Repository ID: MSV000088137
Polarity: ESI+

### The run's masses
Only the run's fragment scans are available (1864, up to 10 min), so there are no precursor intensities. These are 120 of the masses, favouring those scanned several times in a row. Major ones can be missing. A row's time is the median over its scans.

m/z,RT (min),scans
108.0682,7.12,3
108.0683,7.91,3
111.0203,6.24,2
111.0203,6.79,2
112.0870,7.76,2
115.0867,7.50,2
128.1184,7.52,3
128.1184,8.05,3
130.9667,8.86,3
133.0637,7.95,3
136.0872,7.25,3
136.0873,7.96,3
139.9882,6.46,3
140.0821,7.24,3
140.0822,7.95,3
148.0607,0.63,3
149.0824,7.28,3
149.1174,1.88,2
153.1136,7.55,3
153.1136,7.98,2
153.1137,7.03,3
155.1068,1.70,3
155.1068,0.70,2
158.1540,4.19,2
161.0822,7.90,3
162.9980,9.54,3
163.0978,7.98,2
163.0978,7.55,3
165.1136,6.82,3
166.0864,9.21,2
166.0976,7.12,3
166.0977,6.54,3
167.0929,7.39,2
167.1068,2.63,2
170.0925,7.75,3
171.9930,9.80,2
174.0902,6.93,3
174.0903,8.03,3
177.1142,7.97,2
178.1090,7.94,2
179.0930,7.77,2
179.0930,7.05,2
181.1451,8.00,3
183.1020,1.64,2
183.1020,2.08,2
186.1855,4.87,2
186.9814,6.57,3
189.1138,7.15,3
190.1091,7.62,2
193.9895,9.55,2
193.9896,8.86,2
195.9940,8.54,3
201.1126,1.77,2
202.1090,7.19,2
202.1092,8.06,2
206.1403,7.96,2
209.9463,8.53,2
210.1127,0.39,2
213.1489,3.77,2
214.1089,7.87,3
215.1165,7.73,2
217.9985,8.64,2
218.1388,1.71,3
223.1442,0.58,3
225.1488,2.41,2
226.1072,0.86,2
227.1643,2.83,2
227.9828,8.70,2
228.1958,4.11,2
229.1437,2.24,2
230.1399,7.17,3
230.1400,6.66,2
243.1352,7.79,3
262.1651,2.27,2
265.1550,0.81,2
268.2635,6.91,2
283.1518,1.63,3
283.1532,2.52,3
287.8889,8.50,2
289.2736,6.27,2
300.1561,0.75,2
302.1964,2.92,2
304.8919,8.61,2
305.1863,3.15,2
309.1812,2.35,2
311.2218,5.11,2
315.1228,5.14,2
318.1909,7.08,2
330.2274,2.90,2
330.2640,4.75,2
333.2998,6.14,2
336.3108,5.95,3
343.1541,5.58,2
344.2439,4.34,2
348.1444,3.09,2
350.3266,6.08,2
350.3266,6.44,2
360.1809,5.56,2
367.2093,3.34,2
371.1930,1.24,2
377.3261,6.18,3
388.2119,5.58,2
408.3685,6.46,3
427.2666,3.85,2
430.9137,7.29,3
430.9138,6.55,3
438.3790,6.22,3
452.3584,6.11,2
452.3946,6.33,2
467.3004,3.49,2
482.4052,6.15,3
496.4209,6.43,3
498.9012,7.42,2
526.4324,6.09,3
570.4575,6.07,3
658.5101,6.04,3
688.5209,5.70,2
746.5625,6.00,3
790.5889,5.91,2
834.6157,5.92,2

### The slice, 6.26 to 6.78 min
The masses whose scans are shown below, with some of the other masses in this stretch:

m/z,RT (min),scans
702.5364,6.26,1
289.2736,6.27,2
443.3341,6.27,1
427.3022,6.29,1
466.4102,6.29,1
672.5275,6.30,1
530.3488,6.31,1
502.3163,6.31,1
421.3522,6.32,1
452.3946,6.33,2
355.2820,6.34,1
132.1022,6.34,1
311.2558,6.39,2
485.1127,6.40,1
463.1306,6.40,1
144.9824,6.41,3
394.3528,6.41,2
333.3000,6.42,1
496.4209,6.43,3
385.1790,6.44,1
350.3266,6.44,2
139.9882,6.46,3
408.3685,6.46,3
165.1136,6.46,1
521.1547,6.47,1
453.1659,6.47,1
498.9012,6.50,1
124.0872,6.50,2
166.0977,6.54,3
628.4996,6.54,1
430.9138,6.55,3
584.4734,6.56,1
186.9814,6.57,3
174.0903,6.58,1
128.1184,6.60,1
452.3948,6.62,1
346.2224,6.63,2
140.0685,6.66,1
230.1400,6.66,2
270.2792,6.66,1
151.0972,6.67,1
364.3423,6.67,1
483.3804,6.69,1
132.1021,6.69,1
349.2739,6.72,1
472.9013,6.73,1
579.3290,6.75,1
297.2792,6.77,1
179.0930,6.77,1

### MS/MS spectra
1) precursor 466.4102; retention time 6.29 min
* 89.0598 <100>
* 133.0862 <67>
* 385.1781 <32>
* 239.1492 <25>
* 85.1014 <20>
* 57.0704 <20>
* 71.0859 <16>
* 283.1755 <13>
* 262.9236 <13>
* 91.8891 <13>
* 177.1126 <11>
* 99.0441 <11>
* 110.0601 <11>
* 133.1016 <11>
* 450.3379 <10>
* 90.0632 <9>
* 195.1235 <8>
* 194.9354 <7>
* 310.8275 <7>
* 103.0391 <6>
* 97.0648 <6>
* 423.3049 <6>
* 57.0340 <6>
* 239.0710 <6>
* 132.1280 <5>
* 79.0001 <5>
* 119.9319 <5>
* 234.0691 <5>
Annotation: Best ion formula, uncertain: C25H56NO6+. This scan alone may not settle the call. (p = 0.73).
Annotated peaks: 57.0340 = C3H5O+; 57.0704 = C4H9+; 71.0859 = C5H11+; 85.1014 = C6H13+; 97.0648 = C6H9O+; 99.0441 = C5H7O2+; 103.0391 = C4H7O3+; 133.1016 = C10H13+; 195.1235 = C8H19O5+; 239.1492 = C10H23O6+
Candidates for C25H52O6 [M+NH4]+, with the chance of each: 17% CCCCCCCCCCCCCCCOCCOCCOCCOCCOCCO; 7% CCCCCCCCOCCOCCOCCOCCOCCOCCCCCCC; 76% none of these

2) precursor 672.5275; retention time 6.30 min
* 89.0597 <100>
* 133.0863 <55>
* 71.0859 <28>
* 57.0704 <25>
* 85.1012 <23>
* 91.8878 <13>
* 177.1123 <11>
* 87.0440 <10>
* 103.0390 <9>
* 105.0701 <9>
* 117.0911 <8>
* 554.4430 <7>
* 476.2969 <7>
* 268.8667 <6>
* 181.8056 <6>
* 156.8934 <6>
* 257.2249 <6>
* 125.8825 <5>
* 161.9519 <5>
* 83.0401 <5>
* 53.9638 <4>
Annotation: [M+NH4]+ of C34H70O11; a weak lead is CCCCCCCCCCCCCCOCCOCCOCCOCCOCCOCCOCCOCCOCCOCCO or something close to it. (p = 0.57). Likely class: Organooxygen compounds.
Annotated peaks: 57.0704 = C4H9+; 71.0859 = C5H11+; 85.1012 = C6H13+; 87.0440 = C4H7O2+; 89.0597 = C4H9O2+; 103.0390 = C4H7O3+; 105.0701 = C8H9+; 117.0911 = C6H13O2+; 133.0863 = C6H13O3+; 177.1123 = C8H17O4+; 554.4430 = C32H60NO6+

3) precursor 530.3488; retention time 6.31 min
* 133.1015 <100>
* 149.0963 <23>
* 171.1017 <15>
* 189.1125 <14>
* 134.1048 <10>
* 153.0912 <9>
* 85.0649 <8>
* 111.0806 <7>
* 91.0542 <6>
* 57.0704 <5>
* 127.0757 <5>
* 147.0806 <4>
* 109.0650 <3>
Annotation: C31H48NO6+; most likely C31H44O6 as [M+NH4]+. No structure assigned. (p = 0.89). Likely class: Benzene and substituted derivatives.
Annotated peaks: 57.0704 = C4H9+; 85.0649 = C5H9O+; 91.0542 = C7H7+; 111.0806 = C7H11O+; 127.0757 = C7H11O2+; 133.1015 = C10H13+; 147.0806 = C10H11O+; 149.0963 = C10H13O+; 153.0912 = C9H13O2+; 171.1017 = C9H15O3+; 189.1125 = C9H17O4+

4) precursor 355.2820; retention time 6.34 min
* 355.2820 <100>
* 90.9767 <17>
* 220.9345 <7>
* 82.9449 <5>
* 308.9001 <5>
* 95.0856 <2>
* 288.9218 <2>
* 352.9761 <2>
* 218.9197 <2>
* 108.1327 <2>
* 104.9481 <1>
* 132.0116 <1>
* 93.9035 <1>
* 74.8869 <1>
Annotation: Composition C19H40NaO4+; not identified further. Another ion of the same compound would help confirm this.

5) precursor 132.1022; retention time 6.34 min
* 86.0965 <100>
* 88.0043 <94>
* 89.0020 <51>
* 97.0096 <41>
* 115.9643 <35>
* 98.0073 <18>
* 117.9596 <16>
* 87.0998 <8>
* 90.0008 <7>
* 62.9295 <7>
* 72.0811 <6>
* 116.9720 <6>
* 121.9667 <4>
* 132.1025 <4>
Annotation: [M+H]+ of C6H13NO2; a weak lead is Leucine, CC(C)CC(N)C(=O)O or something close to it. Much of the strong signal is not assigned to this ion.

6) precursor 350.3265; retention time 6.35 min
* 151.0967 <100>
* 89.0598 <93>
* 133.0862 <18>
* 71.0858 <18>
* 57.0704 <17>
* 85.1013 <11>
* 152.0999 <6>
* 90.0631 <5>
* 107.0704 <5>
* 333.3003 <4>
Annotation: [M+NH4]+ of C19H40O4; a weak lead is 2-[2-(2-tridecoxyethoxy)ethoxy]ethanol, CCCCCCCCCCCCCOCCOCCOCCO or something close to it. (p = 0.59). Likely class: Organooxygen compounds.
Annotated peaks: 57.0704 = C4H9+; 71.0858 = C5H11+; 85.1013 = C6H13+; 107.0704 = C4H11O3+; 151.0967 = C6H15O4+

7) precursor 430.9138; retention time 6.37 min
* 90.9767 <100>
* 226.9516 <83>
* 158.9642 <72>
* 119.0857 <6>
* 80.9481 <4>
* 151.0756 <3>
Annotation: Likely salt cluster ion. (p = 0.84)

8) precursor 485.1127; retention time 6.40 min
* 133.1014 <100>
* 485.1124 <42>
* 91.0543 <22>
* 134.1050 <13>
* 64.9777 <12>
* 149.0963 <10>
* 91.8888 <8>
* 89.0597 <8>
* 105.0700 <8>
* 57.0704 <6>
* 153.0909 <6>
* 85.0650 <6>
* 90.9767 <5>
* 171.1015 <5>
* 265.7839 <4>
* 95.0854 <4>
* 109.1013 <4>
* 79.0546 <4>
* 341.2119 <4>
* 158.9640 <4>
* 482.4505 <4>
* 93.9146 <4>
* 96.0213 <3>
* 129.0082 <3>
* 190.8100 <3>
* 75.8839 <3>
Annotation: Best ion formula, uncertain: C23H21F3N2NaO3S+. Another ion of the same compound would help confirm this. (p = 0.78).
Annotated peaks: 57.0704 = C4H9+; 85.0650 = C5H9O+; 91.0543 = C7H7+; 95.0854 = C7H11+; 105.0700 = C8H9+; 109.1013 = C8H13+; 133.1014 = C10H13+; 149.0963 = C10H13O+; 153.0909 = C9H13O2+; 171.1015 = C9H15O3+; 485.1124 = precursor

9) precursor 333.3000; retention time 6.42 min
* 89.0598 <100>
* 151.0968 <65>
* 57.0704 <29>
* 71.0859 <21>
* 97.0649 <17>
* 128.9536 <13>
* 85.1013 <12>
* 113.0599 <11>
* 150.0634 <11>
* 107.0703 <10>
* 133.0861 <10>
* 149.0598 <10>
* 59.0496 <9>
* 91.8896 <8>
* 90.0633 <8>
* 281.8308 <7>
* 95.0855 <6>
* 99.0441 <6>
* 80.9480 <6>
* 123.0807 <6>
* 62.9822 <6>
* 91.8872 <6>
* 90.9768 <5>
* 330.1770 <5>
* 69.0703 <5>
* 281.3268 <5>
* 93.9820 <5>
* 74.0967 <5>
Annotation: Appears at about the same time as scan 6, and the two masses fit one molecule, C19H40O4, as [M+NH4]+ there and [M+H]+ here. [M+H]+ of C19H40O4; a weak lead is 2-[2-(2-tridecoxyethoxy)ethoxy]ethanol, CCCCCCCCCCCCCOCCOCCOCCO or something close to it. (p = 0.62). Likely class: Organooxygen compounds.
Annotated peaks: 57.0704 = C4H9+; 59.0496 = C3H7O+; 69.0703 = C5H9+; 71.0859 = C5H11+; 85.1013 = C6H13+; 95.0855 = C7H11+; 97.0649 = C6H9O+; 99.0441 = C5H7O2+; 107.0703 = C4H11O3+; 113.0599 = C6H9O2+; 123.0807 = C8H11O+; 151.0968 = C6H15O4+

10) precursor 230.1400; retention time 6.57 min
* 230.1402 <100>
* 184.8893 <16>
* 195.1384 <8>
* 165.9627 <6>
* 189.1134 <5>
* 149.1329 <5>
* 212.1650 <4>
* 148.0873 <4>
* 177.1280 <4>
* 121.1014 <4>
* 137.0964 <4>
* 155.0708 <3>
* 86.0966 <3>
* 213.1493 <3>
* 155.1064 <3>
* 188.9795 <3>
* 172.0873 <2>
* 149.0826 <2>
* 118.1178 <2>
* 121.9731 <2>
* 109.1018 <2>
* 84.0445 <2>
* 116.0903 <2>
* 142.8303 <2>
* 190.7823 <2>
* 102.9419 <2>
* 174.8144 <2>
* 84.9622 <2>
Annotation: Best ion formula, uncertain: C12H16N5+. This spectrum alone may not be enough to confirm it.

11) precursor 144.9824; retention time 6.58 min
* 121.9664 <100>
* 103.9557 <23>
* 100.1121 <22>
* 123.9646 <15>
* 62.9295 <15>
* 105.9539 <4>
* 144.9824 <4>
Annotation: Likely inorganic or metal-containing ion. (p = 0.80)

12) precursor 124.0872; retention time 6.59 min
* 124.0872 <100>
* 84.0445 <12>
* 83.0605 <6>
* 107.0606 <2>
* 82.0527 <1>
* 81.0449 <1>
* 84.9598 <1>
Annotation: Composition C6H10N3+; not identified further.

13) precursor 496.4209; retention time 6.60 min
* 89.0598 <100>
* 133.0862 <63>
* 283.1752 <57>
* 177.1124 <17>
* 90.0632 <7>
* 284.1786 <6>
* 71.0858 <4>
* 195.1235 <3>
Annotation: C26H58NO7+; most likely C26H54O7 as [M+NH4]+. No structure assigned. (p = 0.90). Likely class: Organooxygen compounds.
Annotated peaks: 283.1752 = C12H27O7+

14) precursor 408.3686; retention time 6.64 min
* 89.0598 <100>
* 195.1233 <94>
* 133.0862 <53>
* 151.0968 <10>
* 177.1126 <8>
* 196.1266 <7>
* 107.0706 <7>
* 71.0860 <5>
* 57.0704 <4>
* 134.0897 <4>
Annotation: [M+NH4]+ of C22H46O5; a weak lead is 2-[2-[2-(2-tetradecoxyethoxy)ethoxy]ethoxy]ethanol, CCCCCCCCCCCCCCOCCOCCOCCOCCO or something close to it. (p = 0.63). Likely class: Organooxygen compounds.
Annotated peaks: 57.0704 = C4H9+; 71.0860 = C5H11+; 107.0706 = C4H11O3+; 151.0968 = C6H15O4+; 195.1233 = C8H19O5+

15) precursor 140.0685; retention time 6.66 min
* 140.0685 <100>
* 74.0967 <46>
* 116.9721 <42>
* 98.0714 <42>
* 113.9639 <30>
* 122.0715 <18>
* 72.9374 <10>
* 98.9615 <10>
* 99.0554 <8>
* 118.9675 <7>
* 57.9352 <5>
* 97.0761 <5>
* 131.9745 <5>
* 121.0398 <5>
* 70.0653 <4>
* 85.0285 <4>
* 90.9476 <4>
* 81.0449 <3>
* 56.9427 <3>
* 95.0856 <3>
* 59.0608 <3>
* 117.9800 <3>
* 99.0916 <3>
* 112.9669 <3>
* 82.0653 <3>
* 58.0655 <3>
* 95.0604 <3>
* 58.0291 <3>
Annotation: Low-mass fragments fit 99.0554 C4H7N2O+, 98.0714 C4H8N3+, 95.0604 C5H7N2+, 81.0449 C4H5N2+, 70.0653 C4H8N+, 59.0608 C2H7N2+, 58.0655 C3H8N+, 58.0291 C2H4NO+.

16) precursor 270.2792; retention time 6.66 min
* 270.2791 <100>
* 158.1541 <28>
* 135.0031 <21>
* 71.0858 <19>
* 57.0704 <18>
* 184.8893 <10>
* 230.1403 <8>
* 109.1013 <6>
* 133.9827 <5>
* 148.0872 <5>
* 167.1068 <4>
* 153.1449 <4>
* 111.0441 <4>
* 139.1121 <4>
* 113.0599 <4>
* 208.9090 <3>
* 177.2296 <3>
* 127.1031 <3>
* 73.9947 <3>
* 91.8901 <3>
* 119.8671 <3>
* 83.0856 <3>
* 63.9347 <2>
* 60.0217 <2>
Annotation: Composition C17H36NO+; not identified further. This scan alone may not settle the call.

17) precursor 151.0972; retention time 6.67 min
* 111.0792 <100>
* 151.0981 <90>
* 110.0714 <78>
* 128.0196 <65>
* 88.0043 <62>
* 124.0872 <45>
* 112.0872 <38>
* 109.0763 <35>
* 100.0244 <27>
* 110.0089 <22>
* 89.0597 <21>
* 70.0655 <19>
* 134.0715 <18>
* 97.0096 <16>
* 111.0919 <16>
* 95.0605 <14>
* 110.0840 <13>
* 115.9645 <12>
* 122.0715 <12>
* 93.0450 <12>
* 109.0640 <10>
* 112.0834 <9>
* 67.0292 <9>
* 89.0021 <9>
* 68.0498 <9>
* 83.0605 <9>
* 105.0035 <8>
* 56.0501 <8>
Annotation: Best ion formula, uncertain: C7H11N4+. This scan alone may not settle the call. (p = 0.78).
Annotated peaks: 56.0501 = C3H6N+; 67.0292 = C3H3N2+; 68.0498 = C4H6N+; 70.0655 = C4H8N+; 83.0605 = C4H7N2+; 93.0450 = C5H5N2+; 95.0605 = C5H7N2+; 109.0640 = C5H7N3+•; 109.0763 = C6H9N2+; 110.0714 = C5H8N3+; 111.0919 = C6H11N2+; 112.0872 = C5H10N3+; 122.0715 = C6H8N3+; 124.0872 = C6H10N3+; 134.0715 = C7H8N3+; 151.0981 = precursor

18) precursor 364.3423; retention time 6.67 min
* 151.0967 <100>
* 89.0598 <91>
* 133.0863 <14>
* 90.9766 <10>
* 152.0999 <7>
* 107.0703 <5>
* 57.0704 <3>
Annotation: [M+NH4]+ of C20H42O4; a weak lead is 2-[2-(2-tetradecoxyethoxy)ethoxy]ethanol, CCCCCCCCCCCCCCOCCOCCOCCO or something close to it. (p = 0.59). Likely class: Organooxygen compounds.
Annotated peaks: 107.0703 = C4H11O3+; 151.0967 = C6H15O4+

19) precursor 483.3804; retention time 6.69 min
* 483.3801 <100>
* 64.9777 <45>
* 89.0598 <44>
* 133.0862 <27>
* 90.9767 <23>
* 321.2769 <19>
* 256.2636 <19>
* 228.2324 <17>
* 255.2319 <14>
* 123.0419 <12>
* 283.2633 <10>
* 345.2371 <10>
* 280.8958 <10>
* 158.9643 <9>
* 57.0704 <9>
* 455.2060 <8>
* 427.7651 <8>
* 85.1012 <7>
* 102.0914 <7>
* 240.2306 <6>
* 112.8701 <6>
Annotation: Low-mass fragments fit 133.0862 C6H13O3+, 102.0914 C5H12NO+, 89.0598 C4H9O2+, 85.1012 C6H13+, 57.0704 C4H9+.

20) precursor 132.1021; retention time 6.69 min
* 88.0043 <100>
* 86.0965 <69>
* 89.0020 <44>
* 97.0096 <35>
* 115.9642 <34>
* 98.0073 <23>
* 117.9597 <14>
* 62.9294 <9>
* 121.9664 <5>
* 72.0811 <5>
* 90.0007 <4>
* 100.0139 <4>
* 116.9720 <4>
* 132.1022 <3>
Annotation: Composition C6H14NO2+; not identified further. Much of the strong signal is not assigned to this ion.

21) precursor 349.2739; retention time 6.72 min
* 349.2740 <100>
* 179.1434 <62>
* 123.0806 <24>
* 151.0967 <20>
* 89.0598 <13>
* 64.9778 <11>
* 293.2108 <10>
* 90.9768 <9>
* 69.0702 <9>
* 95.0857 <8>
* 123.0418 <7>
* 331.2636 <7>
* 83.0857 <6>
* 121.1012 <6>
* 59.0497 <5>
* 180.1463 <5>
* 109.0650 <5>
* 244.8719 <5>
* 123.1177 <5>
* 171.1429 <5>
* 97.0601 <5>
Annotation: C22H37O3+; most likely C22H36O3 as [M+H]+. No structure assigned. (p = 0.80).
Annotated peaks: 59.0497 = C3H7O+; 69.0702 = C5H9+; 83.0857 = C6H11+; 95.0857 = C7H11+; 109.0650 = C7H9O+; 121.1012 = C9H13+; 123.0806 = C8H11O+; 123.1177 = C9H15+; 179.1434 = C12H19O+; 293.2108 = C18H29O3+; 331.2636 = C22H35O2+; 349.2740 = precursor
Candidates for C22H36O3 [M+H]+, with the chance of each: 29% 12,15-Epoxy-13,14-dimethyleicosa-10,12,14-trienoic acid, CCCCCc1oc(C=CCCCCCCCCC(=O)O)c(C)c1C; 71% none of these

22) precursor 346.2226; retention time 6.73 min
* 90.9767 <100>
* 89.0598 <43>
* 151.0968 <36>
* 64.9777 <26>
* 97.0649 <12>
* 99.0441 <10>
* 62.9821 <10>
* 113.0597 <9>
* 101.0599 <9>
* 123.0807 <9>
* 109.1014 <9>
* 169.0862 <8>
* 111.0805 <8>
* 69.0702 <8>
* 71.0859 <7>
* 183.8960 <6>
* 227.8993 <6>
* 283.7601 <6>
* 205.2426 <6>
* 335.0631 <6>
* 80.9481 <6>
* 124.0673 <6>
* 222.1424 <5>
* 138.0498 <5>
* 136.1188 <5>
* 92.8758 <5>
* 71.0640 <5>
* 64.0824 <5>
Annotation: Best ion formula, uncertain: C17H32NO6+. This spectrum alone may not be enough to confirm it. Much of the strong signal is not assigned to this ion.

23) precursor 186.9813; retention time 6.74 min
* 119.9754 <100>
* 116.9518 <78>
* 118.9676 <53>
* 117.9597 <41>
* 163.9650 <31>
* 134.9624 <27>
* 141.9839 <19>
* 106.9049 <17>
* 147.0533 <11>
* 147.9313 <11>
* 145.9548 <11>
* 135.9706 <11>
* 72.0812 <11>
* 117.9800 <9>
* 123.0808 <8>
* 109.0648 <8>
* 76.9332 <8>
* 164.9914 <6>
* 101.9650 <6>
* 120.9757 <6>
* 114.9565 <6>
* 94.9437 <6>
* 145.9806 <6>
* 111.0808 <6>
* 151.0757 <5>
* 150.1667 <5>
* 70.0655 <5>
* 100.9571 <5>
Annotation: Likely inorganic or metal-containing ion. (p = 0.80)

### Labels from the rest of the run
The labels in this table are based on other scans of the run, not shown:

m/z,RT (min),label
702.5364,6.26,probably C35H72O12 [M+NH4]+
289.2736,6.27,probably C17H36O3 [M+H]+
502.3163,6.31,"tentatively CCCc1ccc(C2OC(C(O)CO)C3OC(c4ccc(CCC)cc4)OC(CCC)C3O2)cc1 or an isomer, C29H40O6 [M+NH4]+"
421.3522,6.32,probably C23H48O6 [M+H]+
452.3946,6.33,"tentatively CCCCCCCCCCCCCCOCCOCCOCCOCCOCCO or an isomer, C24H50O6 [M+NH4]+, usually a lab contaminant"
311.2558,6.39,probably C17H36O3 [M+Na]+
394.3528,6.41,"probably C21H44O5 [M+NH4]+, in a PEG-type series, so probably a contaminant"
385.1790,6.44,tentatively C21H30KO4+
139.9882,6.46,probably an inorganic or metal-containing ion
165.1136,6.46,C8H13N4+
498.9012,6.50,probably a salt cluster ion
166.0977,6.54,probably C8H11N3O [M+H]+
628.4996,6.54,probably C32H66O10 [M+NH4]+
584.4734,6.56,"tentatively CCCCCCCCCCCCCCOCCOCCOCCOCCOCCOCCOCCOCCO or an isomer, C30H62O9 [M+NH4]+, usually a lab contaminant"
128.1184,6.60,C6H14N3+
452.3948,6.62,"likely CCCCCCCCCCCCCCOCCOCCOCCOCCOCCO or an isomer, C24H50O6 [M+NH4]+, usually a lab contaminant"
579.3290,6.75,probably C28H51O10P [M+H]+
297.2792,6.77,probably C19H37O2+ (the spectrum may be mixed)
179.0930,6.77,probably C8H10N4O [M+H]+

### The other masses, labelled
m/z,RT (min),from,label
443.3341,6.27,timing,probably [M+Na]+ of the molecule that gives 421.3522 (C23H48O6)
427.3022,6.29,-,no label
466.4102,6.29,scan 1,tentatively C25H56NO6+
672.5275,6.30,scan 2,"tentatively CCCCCCCCCCCCCCOCCOCCOCCOCCOCCOCCOCCOCCOCCOCCO or an isomer, C34H70O11 [M+NH4]+, usually a lab contaminant"
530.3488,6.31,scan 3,probably C31H44O6 [M+NH4]+
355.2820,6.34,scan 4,probably C19H40NaO4+
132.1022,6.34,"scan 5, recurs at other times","tentatively Leucine or an isomer, C6H13NO2 [M+H]+ (the spectrum may be mixed) (perhaps background, or a peak's tail)"
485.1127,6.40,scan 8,tentatively C23H21F3N2NaO3S+
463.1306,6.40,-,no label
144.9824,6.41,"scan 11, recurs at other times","probably an inorganic or metal-containing ion (perhaps background, or a peak's tail)"
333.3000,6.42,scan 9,"tentatively 2-[2-(2-tridecoxyethoxy)ethoxy]ethanol or an isomer, C19H40O4 [M+H]+, usually a lab contaminant"
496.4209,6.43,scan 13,probably C26H54O7 [M+NH4]+
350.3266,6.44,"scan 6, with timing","probably [M+NH4]+ of the molecule that gives 333.3000 (tentatively 2-[2-(2-tridecoxyethoxy)ethoxy]ethanol or an isomer), usually a lab contaminant"
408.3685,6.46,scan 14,"tentatively 2-[2-[2-(2-tetradecoxyethoxy)ethoxy]ethoxy]ethanol or an isomer, C22H46O5 [M+NH4]+, usually a lab contaminant"
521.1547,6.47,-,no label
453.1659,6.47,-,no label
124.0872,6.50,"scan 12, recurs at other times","probably C6H10N3+ (perhaps background, or a peak's tail)"
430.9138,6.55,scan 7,probably a salt cluster ion
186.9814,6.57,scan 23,probably an inorganic or metal-containing ion
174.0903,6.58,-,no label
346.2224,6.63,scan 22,tentatively C17H32NO6+ (the spectrum may be mixed)
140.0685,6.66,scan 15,no label
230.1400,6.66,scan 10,tentatively C12H16N5+
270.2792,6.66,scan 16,probably C17H36NO+
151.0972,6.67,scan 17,tentatively C7H11N4+
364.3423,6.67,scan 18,"tentatively 2-[2-(2-tetradecoxyethoxy)ethoxy]ethanol or an isomer, C20H42O4 [M+NH4]+, usually a lab contaminant"
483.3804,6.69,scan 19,no label
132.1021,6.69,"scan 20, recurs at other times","probably C6H14NO2+ (the spectrum may be mixed) (perhaps background, or a peak's tail)"
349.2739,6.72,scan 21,probably C22H36O3 [M+H]+
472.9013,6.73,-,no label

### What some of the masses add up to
- At 6.32 min, 2 masses probably come from one molecule, C23H48O6: 421.3522 [M+H]+ and 443.3341 [M+Na]+.
- At 6.42 min, 2 masses probably come from one molecule, tentatively 2-[2-(2-tridecoxyethoxy)ethoxy]ethanol or an isomer (C19H40O4), usually a lab contaminant: 333.3000 [M+H]+ and 350.3266 [M+NH4]+.